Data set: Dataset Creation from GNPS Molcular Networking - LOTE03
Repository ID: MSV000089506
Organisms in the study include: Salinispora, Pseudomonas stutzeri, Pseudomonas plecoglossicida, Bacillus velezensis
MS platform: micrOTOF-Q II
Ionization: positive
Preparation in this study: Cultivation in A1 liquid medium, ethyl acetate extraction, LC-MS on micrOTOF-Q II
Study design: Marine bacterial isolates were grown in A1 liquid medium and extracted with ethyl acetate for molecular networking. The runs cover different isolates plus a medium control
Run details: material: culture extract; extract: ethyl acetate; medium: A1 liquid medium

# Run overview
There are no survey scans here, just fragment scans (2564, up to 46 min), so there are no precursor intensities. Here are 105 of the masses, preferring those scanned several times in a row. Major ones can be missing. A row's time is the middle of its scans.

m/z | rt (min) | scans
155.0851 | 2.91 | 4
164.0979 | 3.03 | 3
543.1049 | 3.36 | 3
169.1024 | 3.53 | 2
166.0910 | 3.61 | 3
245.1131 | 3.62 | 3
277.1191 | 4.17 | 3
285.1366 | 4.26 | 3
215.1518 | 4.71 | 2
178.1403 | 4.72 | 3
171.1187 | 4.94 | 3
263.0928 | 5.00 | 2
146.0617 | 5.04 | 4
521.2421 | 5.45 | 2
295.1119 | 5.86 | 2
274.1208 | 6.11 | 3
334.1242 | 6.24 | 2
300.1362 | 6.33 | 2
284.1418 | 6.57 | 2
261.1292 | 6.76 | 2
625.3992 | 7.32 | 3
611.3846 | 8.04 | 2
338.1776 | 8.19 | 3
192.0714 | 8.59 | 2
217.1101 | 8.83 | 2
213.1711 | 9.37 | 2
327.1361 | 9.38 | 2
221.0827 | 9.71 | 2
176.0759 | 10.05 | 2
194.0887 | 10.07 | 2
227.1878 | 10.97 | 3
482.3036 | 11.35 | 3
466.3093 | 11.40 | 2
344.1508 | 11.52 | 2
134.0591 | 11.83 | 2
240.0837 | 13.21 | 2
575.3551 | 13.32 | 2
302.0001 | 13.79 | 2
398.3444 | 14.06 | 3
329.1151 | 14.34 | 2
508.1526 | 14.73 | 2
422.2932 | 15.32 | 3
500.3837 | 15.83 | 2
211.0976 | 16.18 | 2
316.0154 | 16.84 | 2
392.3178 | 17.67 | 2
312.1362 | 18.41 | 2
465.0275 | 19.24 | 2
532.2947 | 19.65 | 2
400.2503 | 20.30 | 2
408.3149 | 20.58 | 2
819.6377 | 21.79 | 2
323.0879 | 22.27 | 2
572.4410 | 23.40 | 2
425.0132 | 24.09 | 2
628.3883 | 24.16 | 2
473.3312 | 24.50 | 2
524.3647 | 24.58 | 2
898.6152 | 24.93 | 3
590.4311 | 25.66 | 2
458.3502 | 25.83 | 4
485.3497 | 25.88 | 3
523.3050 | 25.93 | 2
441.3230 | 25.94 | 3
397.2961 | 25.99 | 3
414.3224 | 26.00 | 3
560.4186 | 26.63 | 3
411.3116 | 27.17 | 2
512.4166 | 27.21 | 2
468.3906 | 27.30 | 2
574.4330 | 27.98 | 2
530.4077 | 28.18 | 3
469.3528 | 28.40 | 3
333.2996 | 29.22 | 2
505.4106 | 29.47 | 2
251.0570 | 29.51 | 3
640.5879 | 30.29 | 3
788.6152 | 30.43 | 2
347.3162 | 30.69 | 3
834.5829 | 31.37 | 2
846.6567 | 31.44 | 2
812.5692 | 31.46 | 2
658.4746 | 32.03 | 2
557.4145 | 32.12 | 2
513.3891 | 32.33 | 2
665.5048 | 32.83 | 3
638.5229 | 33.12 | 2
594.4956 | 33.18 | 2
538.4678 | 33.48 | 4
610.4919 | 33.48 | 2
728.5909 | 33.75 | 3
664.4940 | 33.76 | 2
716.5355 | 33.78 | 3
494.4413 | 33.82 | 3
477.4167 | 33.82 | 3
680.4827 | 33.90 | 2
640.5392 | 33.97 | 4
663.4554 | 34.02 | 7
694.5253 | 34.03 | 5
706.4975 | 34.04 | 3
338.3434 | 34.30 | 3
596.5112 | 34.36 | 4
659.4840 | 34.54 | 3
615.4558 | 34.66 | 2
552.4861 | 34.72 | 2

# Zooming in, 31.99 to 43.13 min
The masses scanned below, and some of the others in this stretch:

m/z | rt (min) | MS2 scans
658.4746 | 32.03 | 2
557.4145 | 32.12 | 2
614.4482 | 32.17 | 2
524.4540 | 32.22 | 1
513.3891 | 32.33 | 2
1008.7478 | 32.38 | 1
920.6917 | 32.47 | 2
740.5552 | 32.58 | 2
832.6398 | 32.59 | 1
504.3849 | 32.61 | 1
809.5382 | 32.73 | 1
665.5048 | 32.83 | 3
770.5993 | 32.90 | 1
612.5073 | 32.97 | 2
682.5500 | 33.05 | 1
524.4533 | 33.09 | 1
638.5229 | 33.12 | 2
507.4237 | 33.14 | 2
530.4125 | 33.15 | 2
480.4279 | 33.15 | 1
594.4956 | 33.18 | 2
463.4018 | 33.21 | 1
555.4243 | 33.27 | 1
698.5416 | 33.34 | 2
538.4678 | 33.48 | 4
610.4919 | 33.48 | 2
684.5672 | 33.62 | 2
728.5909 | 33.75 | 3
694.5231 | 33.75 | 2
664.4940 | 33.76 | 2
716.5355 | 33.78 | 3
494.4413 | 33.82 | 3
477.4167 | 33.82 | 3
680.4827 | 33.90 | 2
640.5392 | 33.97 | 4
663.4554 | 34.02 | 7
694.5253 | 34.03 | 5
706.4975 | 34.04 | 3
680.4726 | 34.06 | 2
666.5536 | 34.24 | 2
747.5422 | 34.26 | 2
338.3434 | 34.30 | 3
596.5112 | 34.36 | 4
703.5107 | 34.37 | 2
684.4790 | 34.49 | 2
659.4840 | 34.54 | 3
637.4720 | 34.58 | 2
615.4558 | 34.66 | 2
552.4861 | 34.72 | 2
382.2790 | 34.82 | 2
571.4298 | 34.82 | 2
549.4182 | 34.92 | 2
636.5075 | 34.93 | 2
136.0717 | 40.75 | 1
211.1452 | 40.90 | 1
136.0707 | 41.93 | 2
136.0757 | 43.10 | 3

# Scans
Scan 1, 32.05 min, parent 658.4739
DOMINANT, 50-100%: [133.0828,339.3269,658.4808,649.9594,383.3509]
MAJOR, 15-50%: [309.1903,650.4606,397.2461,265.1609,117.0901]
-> Ion formula probably C32H68NO12+. Some main peaks are unassigned, so the spectrum may be mixed.

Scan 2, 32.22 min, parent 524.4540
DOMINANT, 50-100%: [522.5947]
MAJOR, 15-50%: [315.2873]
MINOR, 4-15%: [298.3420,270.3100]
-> Ion formula probably C28H62NO7+. Some main peaks are unassigned, so the spectrum may be mixed.

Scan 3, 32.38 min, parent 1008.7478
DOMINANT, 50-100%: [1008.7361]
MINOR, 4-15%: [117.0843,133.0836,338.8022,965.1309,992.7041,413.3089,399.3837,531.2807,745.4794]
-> Ion formula probably C50H106NO18+. This scan alone may not settle the call.

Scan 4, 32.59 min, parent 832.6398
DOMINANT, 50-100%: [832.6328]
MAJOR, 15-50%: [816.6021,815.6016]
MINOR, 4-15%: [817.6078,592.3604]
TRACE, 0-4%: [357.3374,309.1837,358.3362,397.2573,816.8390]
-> Ion formula probably C42H90NO14+. This scan alone may not settle the call.
Peak assignments: m/z 832.6328 C42H90NO14+ precursor; m/z 816.6021 C41H86NO14+ (CH4 lost); m/z 592.3604 C25H54NO14+; m/z 397.2573 C22H37O6+; m/z 357.3374 C22H45O3+; m/z 309.1837 C21H25O2+

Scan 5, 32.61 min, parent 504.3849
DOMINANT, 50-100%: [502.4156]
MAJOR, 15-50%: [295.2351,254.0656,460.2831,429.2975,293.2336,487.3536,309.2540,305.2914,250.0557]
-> Neutral losses: NH3 to 487.3536.

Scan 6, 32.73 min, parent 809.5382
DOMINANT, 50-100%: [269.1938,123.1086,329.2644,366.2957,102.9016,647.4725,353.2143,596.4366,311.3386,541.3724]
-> Ion formula probably C40H82KO13+. Another ion of the same compound would help confirm this.

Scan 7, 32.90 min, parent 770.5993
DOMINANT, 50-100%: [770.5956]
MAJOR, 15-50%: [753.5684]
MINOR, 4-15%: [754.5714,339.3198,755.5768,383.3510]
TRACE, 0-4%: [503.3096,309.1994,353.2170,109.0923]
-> Ion formula probably C40H84NO12+.
Peak assignments: m/z 770.5956 C40H84NO12+ precursor; m/z 753.5684 C40H81O12+ (NH3 lost); m/z 503.3096 C22H47O12+; m/z 383.3510 C24H47O3+; m/z 353.2170 C16H33O8+

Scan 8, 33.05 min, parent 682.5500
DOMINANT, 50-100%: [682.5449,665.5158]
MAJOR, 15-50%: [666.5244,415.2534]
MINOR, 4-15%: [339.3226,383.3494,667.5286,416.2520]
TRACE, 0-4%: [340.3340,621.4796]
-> C36H76NO10+; most likely C36H72O10 as [M+NH4]+. No structure assigned.
Structure candidates for C36H72O10 [M+NH4]+, most likely first: CCCCCCCCC=CCCCCCCCCOCCOCCOCCOCCOCCOCCOCCOCCOCCO: 0.45; CCCCCCCCCCCCCCCCCCCC(=O)OCCOCCOCCOCCOCCOCCOCCOCCO (in silico): 0.04; not listed: 0.51
Peak assignments: m/z 682.5449 C36H76NO10+ precursor; m/z 665.5158 C36H73O10+ (NH3 lost); m/z 416.2520 C17H38NO10+; m/z 415.2534 C18H39O10+

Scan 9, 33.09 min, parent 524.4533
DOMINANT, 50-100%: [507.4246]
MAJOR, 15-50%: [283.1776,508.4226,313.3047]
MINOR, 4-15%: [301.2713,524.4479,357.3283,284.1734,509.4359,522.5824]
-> Composition C28H62NO7+; not identified further. Class: Organooxygen compounds.
Peak assignments: m/z 524.4479 C28H62NO7+ precursor; m/z 508.4226 C27H58NO7+ (CH4 lost); m/z 507.4246 C28H59O7+ (NH3 lost); m/z 284.1734 C11H26NO7+

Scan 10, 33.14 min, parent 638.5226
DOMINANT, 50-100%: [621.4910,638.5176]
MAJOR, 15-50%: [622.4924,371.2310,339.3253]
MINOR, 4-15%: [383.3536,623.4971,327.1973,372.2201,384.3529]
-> Composition C34H72NO9+; not identified further.
Peak assignments: m/z 638.5176 C34H72NO9+ precursor; m/z 621.4910 C34H69O9+ (NH3 lost); m/z 372.2201 C15H34NO9+; m/z 371.2310 C16H35O9+; m/z 339.3253 C22H43O2+

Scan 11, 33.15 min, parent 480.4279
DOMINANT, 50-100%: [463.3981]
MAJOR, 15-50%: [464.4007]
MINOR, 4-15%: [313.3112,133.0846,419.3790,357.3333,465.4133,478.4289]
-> [M+NH4]+ of C26H54O6; a weak lead is 2-[2-[2-[2-(2-hexadecoxyethoxy)ethoxy]ethoxy]ethoxy]ethanol, CCCCCCCCCCCCCCCCOCCOCCOCCOCCOCCO or something close to it. This scan alone may not settle the call.
Peak assignments: m/z 463.3981 C26H55O6+ (NH3 lost)

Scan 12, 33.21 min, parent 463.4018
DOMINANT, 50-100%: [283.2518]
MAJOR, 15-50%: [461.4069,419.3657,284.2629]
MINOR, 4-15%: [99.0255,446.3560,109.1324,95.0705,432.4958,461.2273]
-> Elutes with scan 11, and the two masses fit one molecule, C26H54O6, as [M+NH4]+ there and [M+H]+ here. So this ion is probably C26H55O6+.

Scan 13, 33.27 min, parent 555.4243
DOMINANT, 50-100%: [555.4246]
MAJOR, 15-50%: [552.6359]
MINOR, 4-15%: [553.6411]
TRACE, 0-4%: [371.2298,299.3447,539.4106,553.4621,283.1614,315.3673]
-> Ion formula probably C30H60NaO7+. Another ion of the same compound would help confirm this.

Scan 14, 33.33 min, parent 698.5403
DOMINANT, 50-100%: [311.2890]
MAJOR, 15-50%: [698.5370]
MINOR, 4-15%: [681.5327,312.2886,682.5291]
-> Ion formula probably C36H76NO11+. This scan alone may not settle the call. Some main peaks are unassigned, so the spectrum may be mixed.

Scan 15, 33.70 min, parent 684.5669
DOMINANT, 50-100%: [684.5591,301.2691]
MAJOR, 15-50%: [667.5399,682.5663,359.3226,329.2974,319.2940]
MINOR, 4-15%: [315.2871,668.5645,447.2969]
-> Neutral losses: NH3 to 667.5399.

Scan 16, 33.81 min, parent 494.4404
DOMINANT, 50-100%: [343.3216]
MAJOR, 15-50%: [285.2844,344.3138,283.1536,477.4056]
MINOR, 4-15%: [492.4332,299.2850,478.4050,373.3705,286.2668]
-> No annotation.

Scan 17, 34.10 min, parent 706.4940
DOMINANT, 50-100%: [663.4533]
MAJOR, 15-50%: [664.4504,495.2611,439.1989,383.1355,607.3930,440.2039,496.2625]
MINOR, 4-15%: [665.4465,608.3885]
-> Formula candidates: C40H68NO9+ 0.13.

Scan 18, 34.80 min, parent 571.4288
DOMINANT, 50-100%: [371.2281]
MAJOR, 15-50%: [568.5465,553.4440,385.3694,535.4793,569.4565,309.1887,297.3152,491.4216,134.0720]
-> Unassigned.

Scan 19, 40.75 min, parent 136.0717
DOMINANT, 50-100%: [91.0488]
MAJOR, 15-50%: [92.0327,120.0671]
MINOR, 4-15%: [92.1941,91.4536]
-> Ion formula probably C3H10N3O3+.
Peak assignments: m/z 92.0327 C2H6NO3+ (CH4N2 lost); m/z 91.0488 C2H7N2O2+ (CH3NO lost)

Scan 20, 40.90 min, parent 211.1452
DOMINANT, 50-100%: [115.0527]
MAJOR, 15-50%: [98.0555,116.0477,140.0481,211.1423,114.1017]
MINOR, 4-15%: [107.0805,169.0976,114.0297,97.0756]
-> Neutral losses: C3H6 to 169.0976. By mass alone: 107.0805 C3H11N2O2+.

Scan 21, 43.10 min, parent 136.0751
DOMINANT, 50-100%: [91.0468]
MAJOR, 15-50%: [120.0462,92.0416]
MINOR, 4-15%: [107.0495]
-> Ion formula probably C8H10NO+. Some main peaks are unassigned, so the spectrum may be mixed.

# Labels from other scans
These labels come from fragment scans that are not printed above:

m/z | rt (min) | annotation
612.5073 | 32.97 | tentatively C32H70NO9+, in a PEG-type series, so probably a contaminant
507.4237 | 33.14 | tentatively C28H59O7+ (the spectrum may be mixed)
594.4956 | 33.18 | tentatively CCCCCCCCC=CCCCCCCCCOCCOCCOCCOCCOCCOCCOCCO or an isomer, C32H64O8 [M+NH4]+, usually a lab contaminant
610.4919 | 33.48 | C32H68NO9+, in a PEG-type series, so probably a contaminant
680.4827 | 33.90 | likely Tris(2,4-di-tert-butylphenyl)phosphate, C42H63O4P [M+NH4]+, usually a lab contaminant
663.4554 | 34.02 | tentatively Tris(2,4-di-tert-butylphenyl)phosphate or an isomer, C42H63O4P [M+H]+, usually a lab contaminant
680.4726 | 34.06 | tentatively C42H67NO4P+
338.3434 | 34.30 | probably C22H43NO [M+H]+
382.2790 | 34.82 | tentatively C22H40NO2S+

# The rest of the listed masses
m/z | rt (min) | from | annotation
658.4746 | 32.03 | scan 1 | tentatively C32H68NO12+ (the spectrum may be mixed)
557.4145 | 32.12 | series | probably an ethoxylated polymer, one of a series 44.026 Da apart in neutral mass
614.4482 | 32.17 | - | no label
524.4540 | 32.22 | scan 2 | tentatively C28H62NO7+ (the spectrum may be mixed), in a PEG-type series, so probably a contaminant
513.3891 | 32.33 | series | probably an ethoxylated polymer, one of a series 44.026 Da apart in neutral mass
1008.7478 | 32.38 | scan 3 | tentatively C50H106NO18+
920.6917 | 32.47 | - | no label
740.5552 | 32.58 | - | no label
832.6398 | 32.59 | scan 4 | tentatively C42H90NO14+
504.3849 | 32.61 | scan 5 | no label
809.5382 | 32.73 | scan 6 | tentatively C40H82KO13+
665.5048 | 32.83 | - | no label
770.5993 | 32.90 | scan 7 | tentatively C40H84NO12+
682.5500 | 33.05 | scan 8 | probably C36H72O10 [M+NH4]+
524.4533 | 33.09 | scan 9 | C28H62NO7+
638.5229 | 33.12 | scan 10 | C34H72NO9+
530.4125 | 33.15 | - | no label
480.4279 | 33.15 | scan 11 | tentatively 2-[2-[2-[2-(2-hexadecoxyethoxy)ethoxy]ethoxy]ethoxy]ethanol or an isomer, C26H54O6 [M+NH4]+, usually a lab contaminant
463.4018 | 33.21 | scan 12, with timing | probably [M+H]+ of the molecule that gives 480.4279 (C26H54O6), usually a lab contaminant
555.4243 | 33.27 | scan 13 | tentatively C30H60NaO7+
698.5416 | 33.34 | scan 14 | tentatively C36H76NO11+ (the spectrum may be mixed), in a PEG-type series, so probably a contaminant
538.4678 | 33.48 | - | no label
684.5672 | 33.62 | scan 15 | no label
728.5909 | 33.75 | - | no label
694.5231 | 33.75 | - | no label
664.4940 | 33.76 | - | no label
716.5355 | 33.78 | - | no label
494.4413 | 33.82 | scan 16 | no label
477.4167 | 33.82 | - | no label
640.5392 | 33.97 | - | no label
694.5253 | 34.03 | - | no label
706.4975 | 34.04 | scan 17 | no label
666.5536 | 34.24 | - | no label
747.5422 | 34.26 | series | probably an ethoxylated polymer, one of a series 44.026 Da apart in neutral mass
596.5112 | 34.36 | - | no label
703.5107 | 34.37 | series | probably an ethoxylated polymer, one of a series 44.026 Da apart in neutral mass
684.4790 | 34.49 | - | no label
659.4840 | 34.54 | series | probably an ethoxylated polymer, one of a series 44.026 Da apart in neutral mass
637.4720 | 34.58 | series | probably an ethoxylated polymer, one of a series 44.026 Da apart in neutral mass
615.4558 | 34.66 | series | probably an ethoxylated polymer, one of a series 44.026 Da apart in neutral mass
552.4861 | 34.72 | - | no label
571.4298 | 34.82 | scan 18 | no label
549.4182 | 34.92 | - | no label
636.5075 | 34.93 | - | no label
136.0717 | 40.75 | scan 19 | tentatively C3H10N3O3+
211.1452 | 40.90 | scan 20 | no label
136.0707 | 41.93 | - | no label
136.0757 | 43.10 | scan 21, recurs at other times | tentatively C8H10NO+ (the spectrum may be mixed) (perhaps background, or a peak's tail)

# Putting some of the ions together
- At 33.15 min, 2 masses probably come from one molecule, tentatively 2-[2-[2-[2-(2-hexadecoxyethoxy)ethoxy]ethoxy]ethoxy]ethanol or an isomer (C26H54O6), usually a lab contaminant: 480.4279 [M+NH4]+ and 463.4018 [M+H]+.